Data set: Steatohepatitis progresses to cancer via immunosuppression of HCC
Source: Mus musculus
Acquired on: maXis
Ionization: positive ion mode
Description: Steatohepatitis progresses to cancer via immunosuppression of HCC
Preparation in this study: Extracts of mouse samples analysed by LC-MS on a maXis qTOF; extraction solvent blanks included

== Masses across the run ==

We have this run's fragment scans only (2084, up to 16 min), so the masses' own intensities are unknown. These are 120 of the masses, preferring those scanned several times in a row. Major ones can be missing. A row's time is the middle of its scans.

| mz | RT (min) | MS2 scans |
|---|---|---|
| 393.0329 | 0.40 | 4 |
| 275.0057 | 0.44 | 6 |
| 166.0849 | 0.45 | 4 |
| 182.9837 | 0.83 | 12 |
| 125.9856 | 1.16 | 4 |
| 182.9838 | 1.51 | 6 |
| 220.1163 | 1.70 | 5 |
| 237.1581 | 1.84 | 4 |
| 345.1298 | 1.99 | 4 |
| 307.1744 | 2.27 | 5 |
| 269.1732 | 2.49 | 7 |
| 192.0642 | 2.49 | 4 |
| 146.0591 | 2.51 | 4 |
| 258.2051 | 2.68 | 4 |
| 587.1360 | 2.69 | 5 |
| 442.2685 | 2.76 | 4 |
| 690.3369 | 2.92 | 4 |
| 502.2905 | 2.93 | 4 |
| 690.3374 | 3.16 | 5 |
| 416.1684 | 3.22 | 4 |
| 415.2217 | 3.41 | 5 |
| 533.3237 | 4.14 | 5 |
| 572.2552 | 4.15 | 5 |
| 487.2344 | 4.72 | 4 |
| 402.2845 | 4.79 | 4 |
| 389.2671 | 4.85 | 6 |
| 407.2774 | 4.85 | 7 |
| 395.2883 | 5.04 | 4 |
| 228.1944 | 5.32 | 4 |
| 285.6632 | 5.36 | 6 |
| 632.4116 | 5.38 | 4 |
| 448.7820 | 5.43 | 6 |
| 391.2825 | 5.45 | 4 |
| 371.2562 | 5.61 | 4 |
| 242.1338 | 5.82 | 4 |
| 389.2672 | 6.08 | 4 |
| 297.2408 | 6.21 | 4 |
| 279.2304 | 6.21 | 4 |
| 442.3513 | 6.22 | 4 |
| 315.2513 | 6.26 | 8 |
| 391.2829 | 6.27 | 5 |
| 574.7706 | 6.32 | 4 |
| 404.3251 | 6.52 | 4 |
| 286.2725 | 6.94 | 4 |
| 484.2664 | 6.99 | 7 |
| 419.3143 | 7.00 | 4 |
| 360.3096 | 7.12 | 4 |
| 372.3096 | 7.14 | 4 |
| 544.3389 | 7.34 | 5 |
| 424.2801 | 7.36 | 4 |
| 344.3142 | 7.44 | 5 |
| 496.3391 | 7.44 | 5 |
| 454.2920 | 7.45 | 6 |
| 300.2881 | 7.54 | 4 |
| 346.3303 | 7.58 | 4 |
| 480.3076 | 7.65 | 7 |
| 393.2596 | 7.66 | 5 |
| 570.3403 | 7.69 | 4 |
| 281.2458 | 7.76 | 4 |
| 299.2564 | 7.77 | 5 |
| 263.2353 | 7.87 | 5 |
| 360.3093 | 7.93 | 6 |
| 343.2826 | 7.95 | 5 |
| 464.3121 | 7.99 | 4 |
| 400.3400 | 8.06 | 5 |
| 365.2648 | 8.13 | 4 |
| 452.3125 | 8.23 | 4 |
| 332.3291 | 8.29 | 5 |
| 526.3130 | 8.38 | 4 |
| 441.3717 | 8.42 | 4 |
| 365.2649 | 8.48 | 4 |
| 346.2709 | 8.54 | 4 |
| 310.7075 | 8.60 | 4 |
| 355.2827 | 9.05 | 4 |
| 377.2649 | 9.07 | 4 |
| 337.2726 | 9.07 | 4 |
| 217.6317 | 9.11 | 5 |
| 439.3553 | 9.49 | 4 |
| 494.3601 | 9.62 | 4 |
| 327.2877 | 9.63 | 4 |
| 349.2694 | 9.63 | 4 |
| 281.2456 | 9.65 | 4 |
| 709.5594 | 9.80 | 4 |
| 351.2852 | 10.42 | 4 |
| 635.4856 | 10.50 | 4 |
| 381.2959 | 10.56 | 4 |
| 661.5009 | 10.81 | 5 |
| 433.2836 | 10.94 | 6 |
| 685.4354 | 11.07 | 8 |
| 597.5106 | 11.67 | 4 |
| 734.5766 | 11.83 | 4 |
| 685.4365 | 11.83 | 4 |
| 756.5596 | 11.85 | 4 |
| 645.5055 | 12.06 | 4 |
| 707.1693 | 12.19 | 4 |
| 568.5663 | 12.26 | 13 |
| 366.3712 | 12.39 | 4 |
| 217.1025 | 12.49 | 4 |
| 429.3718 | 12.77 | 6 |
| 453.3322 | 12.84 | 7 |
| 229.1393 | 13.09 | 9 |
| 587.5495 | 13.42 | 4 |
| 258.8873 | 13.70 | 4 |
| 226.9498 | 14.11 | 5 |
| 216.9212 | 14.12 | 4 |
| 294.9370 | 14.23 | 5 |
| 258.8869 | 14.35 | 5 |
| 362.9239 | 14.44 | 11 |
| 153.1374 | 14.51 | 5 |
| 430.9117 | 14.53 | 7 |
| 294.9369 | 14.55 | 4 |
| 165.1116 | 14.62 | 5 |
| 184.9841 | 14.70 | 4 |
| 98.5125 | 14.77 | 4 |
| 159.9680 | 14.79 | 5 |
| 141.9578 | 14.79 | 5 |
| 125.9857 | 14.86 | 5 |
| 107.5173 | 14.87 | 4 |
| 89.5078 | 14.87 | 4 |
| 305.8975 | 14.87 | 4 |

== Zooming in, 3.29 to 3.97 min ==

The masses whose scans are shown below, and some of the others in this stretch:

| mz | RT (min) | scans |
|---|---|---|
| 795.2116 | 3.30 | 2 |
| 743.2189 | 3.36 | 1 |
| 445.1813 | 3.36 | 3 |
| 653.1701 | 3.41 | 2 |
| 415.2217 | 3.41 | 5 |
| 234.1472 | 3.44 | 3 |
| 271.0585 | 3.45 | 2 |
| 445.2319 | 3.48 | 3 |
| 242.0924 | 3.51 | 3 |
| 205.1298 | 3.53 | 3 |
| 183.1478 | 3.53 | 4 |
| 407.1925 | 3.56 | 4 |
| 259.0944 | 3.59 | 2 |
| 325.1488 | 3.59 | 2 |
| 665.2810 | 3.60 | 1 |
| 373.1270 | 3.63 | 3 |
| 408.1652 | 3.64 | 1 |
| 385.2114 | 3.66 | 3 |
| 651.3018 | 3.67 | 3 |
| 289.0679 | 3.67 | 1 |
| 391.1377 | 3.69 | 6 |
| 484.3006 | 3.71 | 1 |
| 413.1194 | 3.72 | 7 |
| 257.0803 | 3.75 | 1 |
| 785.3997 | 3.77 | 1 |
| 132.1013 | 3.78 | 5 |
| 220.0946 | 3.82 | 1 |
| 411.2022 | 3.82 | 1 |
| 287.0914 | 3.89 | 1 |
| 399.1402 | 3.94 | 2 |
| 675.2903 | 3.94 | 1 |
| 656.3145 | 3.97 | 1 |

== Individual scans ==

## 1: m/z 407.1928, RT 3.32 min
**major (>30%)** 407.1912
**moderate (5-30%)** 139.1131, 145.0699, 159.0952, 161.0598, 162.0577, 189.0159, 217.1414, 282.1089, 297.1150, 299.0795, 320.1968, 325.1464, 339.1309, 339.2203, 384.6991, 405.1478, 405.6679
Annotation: Composition C22H28N2NaO4+; not identified further. This ion alone may not settle the call.

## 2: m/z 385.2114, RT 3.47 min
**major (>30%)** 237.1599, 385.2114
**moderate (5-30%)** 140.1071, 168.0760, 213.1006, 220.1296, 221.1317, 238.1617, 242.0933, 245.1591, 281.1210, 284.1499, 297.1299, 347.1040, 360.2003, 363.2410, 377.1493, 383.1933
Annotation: Best ion formula, uncertain: C22H29N2O4+.

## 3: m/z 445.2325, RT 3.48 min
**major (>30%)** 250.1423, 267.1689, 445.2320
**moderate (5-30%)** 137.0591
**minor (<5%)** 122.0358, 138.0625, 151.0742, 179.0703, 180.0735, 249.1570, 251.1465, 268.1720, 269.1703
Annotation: [M+H]+ of C24H32N2O6; best candidate, uncertain: JBIR-94, COc1cc(CCC(=O)NCCCCNC(=O)CCc2ccc(O)c(OC)c2)ccc1O. (p = 0.67).
Assigned peaks:
m/z 445.2320 C24H33N2O6+ precursor
m/z 267.1689 C14H23N2O3+
m/z 250.1423 C14H20NO3+
m/z 179.0703 C10H11O3+
m/z 137.0591 C8H9O2+
Possible structures for C24H32N2O6 [M+H]+ (probability):
67% JBIR-94, COc1cc(CCC(=O)NCCCCNC(=O)CCc2ccc(O)c(OC)c2)ccc1O
33% none of these

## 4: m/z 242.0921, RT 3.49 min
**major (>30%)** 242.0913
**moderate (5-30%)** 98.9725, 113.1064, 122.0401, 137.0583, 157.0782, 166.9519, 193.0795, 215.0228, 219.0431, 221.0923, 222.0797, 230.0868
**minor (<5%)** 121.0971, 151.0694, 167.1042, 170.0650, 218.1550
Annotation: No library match. No confident formula.

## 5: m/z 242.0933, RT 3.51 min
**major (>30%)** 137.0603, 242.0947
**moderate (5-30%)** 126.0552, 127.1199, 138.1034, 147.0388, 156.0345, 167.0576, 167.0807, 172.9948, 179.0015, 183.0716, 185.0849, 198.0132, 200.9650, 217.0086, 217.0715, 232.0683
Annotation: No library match. No confident formula. Low-mass fragments fit 126.0552 C6H8NO2+.

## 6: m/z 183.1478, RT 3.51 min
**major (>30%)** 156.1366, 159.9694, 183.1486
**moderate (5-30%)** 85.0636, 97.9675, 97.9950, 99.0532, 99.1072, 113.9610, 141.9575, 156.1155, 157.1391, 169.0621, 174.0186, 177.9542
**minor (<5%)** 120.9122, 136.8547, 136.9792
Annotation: Composition C10H19N2O+; not identified further. A better scan would help confirm this. Much of the strong signal is not assigned to this ion.

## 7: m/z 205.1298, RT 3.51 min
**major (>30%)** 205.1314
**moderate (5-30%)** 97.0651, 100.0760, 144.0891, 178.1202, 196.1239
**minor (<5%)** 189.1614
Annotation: Best ion formula, uncertain: C10H18N2NaO+. A better scan would help confirm this. (p = 0.81).
Assigned peaks:
m/z 205.1314 C10H18N2NaO+ precursor
m/z 178.1202 C9H17NNaO+ (HCN lost)
m/z 100.0760 C5H10NO+
m/z 97.0651 C6H9O+

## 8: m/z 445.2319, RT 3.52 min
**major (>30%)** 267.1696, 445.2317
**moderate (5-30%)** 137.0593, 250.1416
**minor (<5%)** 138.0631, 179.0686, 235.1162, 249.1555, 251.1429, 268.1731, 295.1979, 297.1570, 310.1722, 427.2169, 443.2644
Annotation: [M+H]+ of C24H32N2O6; best candidate, uncertain: JBIR-94, COc1cc(CCC(=O)NCCCCNC(=O)CCc2ccc(O)c(OC)c2)ccc1O. (p = 0.67).
Assigned peaks:
m/z 445.2317 C24H33N2O6+ precursor
m/z 267.1696 C14H23N2O3+
m/z 137.0593 C8H9O2+
Possible structures for C24H32N2O6 [M+H]+ (probability):
67% JBIR-94, COc1cc(CCC(=O)NCCCCNC(=O)CCc2ccc(O)c(OC)c2)ccc1O
33% none of these

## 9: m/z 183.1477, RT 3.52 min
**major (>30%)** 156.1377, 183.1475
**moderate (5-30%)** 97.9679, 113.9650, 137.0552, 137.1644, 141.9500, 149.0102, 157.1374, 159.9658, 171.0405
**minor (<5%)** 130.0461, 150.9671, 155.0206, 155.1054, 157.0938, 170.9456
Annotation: Ion C10H19N2O+, likely [M+H]+ of C10H18N2O; structure open. (p = 0.87).
Assigned peaks:
m/z 183.1475 C10H19N2O+ precursor
m/z 156.1377 C9H18NO+ (HCN lost)

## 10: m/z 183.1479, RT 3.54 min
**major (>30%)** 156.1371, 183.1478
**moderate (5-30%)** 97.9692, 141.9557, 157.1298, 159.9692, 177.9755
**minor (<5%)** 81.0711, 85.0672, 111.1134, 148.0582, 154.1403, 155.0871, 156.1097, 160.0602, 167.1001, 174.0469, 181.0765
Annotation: Ion C10H19N2O+, likely [M+H]+ of C10H18N2O; structure open. A better scan would help confirm this. (p = 0.86).
Assigned peaks:
m/z 183.1478 C10H19N2O+ precursor
m/z 156.1371 C9H18NO+ (HCN lost)

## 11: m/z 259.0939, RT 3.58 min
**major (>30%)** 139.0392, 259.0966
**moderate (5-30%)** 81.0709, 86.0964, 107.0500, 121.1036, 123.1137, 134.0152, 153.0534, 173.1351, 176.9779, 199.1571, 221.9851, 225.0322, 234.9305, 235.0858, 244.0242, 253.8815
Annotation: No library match. No confident formula. Low-mass fragments fit 139.0392 C7H7O3+, 107.0500 C7H7O+, 86.0964 C5H12N+, 81.0709 C6H9+. Often a marker: 86.0964 (leucine or isoleucine immonium); isomers are possible.

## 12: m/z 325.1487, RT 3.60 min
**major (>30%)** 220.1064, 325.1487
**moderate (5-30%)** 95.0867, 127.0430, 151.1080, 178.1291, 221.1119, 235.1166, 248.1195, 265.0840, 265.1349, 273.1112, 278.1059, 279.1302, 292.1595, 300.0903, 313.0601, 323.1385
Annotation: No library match. No confident formula.

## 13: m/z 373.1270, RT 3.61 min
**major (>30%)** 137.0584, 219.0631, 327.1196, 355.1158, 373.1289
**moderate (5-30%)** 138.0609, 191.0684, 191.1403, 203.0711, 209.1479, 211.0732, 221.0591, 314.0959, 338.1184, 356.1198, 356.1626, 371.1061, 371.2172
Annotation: Composition C20H21O7+; not identified further. A better scan would help confirm this.

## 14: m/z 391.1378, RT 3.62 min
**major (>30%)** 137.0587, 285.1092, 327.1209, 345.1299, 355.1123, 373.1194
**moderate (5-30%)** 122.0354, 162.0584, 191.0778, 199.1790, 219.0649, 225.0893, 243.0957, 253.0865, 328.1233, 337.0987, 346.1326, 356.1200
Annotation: Composition C20H23O8+; not identified further.

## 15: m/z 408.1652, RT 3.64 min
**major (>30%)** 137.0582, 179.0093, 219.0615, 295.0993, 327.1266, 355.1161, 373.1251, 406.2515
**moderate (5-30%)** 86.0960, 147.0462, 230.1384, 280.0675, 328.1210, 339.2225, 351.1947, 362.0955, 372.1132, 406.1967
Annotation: Best ion formula, uncertain: C20H26NO8+. This ion alone may not settle the call.

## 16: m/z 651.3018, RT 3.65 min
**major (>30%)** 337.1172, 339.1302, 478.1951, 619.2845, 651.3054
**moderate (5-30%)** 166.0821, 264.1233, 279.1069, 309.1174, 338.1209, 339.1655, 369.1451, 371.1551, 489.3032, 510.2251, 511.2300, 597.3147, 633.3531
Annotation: Ion C34H43N4O9+, likely [M+H]+ of C34H42N4O9; structure open. A better scan would help confirm this. (p = 0.76).
Assigned peaks:
m/z 651.3054 C34H43N4O9+ precursor
m/z 478.1951 C26H28N3O6+
m/z 371.1551 C15H23N4O7+
m/z 369.1451 C20H21N2O5+
m/z 339.1302 C14H19N4O6+
m/z 337.1172 C19H17N2O4+
m/z 264.1233 C14H18NO4+
m/z 166.0821 C4H12N3O4+
Possible structures for C34H42N4O9 [M+H]+ (probability):
12% COC(=O)C1C(=O)c2c([nH]c(CC3NC(=O)C(C)=C3CCO)c2C)C1c1[nH]c(CC2NC(=O)C(CCO)=C2C)c(C)c1CCC(=O)O (in silico)
88% none of these

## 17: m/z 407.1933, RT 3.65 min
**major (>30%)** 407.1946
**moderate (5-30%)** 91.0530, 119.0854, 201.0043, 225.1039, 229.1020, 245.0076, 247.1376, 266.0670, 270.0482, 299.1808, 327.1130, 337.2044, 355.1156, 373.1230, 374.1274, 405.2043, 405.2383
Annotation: Best ion formula, uncertain: C22H28N2NaO4+. This ion alone may not settle the call.

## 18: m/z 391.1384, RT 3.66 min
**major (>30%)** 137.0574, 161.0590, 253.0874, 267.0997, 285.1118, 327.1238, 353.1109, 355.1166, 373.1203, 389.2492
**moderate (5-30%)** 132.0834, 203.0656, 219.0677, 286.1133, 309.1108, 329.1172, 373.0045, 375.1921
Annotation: Ion C20H23O8+, likely [M+H]+ of C20H22O8; structure open. Much of the strong signal is not assigned to this ion.

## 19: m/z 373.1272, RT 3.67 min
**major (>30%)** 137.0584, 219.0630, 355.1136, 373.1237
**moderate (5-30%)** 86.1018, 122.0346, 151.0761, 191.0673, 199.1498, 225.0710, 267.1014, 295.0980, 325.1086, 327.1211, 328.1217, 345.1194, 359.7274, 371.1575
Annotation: Appears at about the same time as scan 18, and together they fit one molecule, C20H22O8, as [M+H]+ there and [M+H-H2O]+ here. Going by this scan only: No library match. No confident formula. Precursor loses CH2O2 to 327.1211. Low-mass fragments fit 151.0761 C9H11O2+.

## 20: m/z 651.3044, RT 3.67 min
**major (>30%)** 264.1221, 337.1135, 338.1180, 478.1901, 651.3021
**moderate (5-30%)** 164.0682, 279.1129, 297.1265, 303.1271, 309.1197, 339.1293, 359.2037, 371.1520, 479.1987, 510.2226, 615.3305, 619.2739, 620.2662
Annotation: Best ion formula, uncertain: C34H43N4O9+. A better scan would help confirm this. (p = 0.57).
Assigned peaks:
m/z 651.3021 C34H43N4O9+ precursor
m/z 619.2739 C33H39N4O8+ (CH4O lost)
m/z 510.2226 C27H32N3O7+
m/z 479.1987 C23H31N2O9+
m/z 339.1293 C14H19N4O6+
m/z 337.1135 C14H17N4O6+
m/z 297.1265 C22H17O+
m/z 279.1129 C17H15N2O2+
m/z 264.1221 C14H18NO4+

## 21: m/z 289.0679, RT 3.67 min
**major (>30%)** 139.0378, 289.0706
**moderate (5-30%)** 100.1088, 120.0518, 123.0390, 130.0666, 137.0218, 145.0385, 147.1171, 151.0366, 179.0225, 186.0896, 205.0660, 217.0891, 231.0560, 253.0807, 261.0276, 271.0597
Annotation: Composition C15H13O6+; not identified further. A better scan would help confirm this. Much of the strong signal is not assigned to this ion.

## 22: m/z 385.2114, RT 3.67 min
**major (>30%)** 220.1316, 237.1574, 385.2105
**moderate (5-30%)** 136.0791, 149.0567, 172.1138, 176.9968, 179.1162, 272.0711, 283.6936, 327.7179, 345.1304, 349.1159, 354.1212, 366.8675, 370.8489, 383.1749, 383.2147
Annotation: Best ion formula, uncertain: C22H29N2O4+. Much of the strong signal is not assigned to this ion.

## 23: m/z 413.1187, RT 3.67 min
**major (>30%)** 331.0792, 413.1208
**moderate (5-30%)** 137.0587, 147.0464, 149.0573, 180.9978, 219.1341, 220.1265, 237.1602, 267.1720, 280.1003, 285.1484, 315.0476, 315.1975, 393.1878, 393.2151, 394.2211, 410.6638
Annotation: Comes out with scan 18, and together they fit one molecule, C20H22O8, as [M+H]+ there and [M+Na]+ here. So this ion is probably C20H22NaO8+.

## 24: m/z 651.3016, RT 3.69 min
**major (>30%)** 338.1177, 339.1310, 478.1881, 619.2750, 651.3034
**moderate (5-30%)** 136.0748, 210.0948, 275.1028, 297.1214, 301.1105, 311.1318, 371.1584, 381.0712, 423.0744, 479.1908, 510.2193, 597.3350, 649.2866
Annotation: Ion C34H43N4O9+, likely [M+H]+ of C34H42N4O9; structure open. A better scan would help confirm this. (p = 0.81).
Assigned peaks:
m/z 651.3034 C34H43N4O9+ precursor
m/z 619.2750 C33H39N4O8+ (CH4O lost)
m/z 479.1908 C25H27N4O6+
m/z 478.1881 C27H28NO7+
m/z 381.0712 C19H13N2O7+
m/z 297.1214 C17H17N2O3+
m/z 275.1028 C14H15N2O4+
m/z 136.0748 C8H10NO+
Possible structures for C34H42N4O9 [M+H]+ (probability):
12% COC(=O)C1C(=O)c2c([nH]c(CC3NC(=O)C(C)=C3CCO)c2C)C1c1[nH]c(CC2NC(=O)C(CCO)=C2C)c(C)c1CCC(=O)O (in silico)
88% none of these

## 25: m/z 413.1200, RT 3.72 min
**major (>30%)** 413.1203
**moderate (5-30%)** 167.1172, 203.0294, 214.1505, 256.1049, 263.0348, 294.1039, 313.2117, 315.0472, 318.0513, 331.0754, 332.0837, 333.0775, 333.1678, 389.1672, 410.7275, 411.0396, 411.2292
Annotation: Comes out with scan 18, and together they fit one molecule, C20H22O8, as [M+H]+ there and [M+Na]+ here. The ion is then C20H22NaO8+.

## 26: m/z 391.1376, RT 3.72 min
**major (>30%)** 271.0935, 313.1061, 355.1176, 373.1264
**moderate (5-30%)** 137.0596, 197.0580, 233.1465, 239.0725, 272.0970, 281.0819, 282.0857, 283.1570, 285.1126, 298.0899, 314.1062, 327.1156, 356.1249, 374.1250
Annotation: Ion C20H23O8+, likely [M+H]+ of C20H22O8; structure open. (p = 0.83).
Assigned peaks:
m/z 373.1264 C20H21O7+ (H2O lost)
m/z 356.1249 C20H20O6+•
m/z 355.1176 C20H19O6+ (2 H2O lost)
m/z 313.1061 C18H17O5+ (C2H6O3 lost)
m/z 285.1126 C17H17O4+
m/z 281.0819 C17H13O4+
m/z 137.0596 C8H9O2+
Possible structures for C20H22O8 [M+H]+ (probability):
30% COc1cc(CCC(=O)O)cc(-c2cc(CCC(=O)O)cc(OC)c2O)c1O
4% COc1ccc(-c2c(CCC(=O)O)cc(OC)c(OC)c2OC)c(C(=O)O)c1
66% none of these

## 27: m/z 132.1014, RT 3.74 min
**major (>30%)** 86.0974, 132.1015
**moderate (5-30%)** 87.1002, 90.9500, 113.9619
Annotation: Tentatively Leucine, CC(C)CC(N)C(=O)O or a related isomer (C6H13NO2, [M+H]+). (p = 0.61).
Assigned peaks:
m/z 132.1015 C6H14NO2+ precursor
m/z 86.0974 C5H12N+ (CH2O2 lost)

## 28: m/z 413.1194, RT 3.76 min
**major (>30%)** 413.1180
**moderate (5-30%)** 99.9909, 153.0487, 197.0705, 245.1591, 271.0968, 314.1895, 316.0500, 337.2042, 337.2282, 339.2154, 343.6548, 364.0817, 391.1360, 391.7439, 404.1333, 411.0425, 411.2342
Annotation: Appears at about the same time as scan 18, and the two masses fit one molecule, C20H22O8, as [M+H]+ there and [M+Na]+ here. That would make the ion C20H22NaO8+.

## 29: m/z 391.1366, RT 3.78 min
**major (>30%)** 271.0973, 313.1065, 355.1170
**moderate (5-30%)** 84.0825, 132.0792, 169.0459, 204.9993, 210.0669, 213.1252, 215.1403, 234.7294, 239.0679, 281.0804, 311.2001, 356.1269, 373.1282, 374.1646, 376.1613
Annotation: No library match. No confident formula. Precursor loses H2O to 373.1282, 2 H2O to 355.1170.

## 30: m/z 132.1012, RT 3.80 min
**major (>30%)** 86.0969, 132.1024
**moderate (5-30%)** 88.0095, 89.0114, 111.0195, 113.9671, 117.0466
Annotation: Tentatively Leucine, CC(C)CC(N)C(=O)O or a related isomer (C6H13NO2, [M+H]+). (p = 0.55). Class: Carboxylic acids and derivatives.
Assigned peaks:
m/z 132.1024 C6H14NO2+ precursor
m/z 86.0969 C5H12N+ (CH2O2 lost)

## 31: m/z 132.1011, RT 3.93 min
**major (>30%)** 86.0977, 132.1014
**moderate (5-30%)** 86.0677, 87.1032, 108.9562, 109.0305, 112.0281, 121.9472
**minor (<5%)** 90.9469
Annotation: Composition C6H14NO2+; not identified further. A better scan would help confirm this.

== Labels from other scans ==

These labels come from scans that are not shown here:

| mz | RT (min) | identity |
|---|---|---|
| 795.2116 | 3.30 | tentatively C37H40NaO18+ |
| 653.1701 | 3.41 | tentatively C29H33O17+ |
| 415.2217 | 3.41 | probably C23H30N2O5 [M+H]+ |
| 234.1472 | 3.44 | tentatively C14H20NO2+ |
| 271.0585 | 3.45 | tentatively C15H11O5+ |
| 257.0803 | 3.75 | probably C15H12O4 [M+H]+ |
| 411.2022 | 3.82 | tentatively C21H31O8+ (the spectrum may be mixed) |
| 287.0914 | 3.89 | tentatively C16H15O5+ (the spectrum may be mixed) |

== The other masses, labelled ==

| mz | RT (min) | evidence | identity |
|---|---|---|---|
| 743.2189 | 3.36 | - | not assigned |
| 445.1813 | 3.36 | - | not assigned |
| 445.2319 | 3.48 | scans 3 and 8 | tentatively JBIR-94, C24H32N2O6 [M+H]+ |
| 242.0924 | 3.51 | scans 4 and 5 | not assigned |
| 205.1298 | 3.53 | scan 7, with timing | probably [M+Na]+ of the molecule that gives 183.1478 (C10H18N2O) |
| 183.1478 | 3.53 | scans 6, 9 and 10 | probably C10H18N2O [M+H]+ |
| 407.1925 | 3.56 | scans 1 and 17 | probably C22H28N2NaO4+ |
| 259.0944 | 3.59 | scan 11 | not assigned |
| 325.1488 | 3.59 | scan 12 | not assigned |
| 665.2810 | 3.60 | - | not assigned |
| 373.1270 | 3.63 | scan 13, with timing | probably [M+H-H2O]+ of the molecule that gives 391.1377 (C20H22O8) |
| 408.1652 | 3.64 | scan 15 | tentatively C20H26NO8+ |
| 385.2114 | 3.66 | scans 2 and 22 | tentatively C22H29N2O4+ |
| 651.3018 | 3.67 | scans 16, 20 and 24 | probably C34H42N4O9 [M+H]+ |
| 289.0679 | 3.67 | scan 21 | probably C15H13O6+ (the spectrum may be mixed) |
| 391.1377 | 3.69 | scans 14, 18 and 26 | probably C20H22O8 [M+H]+ (the spectrum may be mixed) |
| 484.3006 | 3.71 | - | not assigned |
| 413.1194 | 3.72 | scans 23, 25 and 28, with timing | probably [M+Na]+ of the molecule that gives 391.1377 (C20H22O8) |
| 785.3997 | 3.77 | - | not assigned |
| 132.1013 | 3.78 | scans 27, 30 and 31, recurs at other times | tentatively Leucine or an isomer, C6H13NO2 [M+H]+ (perhaps background, or a peak's tail) |
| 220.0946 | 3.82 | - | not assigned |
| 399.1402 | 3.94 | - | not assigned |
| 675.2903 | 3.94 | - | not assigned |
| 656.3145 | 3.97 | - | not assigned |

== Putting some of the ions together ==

- At 3.53 min, 2 masses probably come from one molecule, C10H18N2O: 183.1478 [M+H]+ and 205.1298 [M+Na]+.
- At 3.69 min, 3 masses probably come from one molecule, C20H22O8: 391.1377 [M+H]+, 413.1194 [M+Na]+ and 373.1270 [M+H-H2O]+.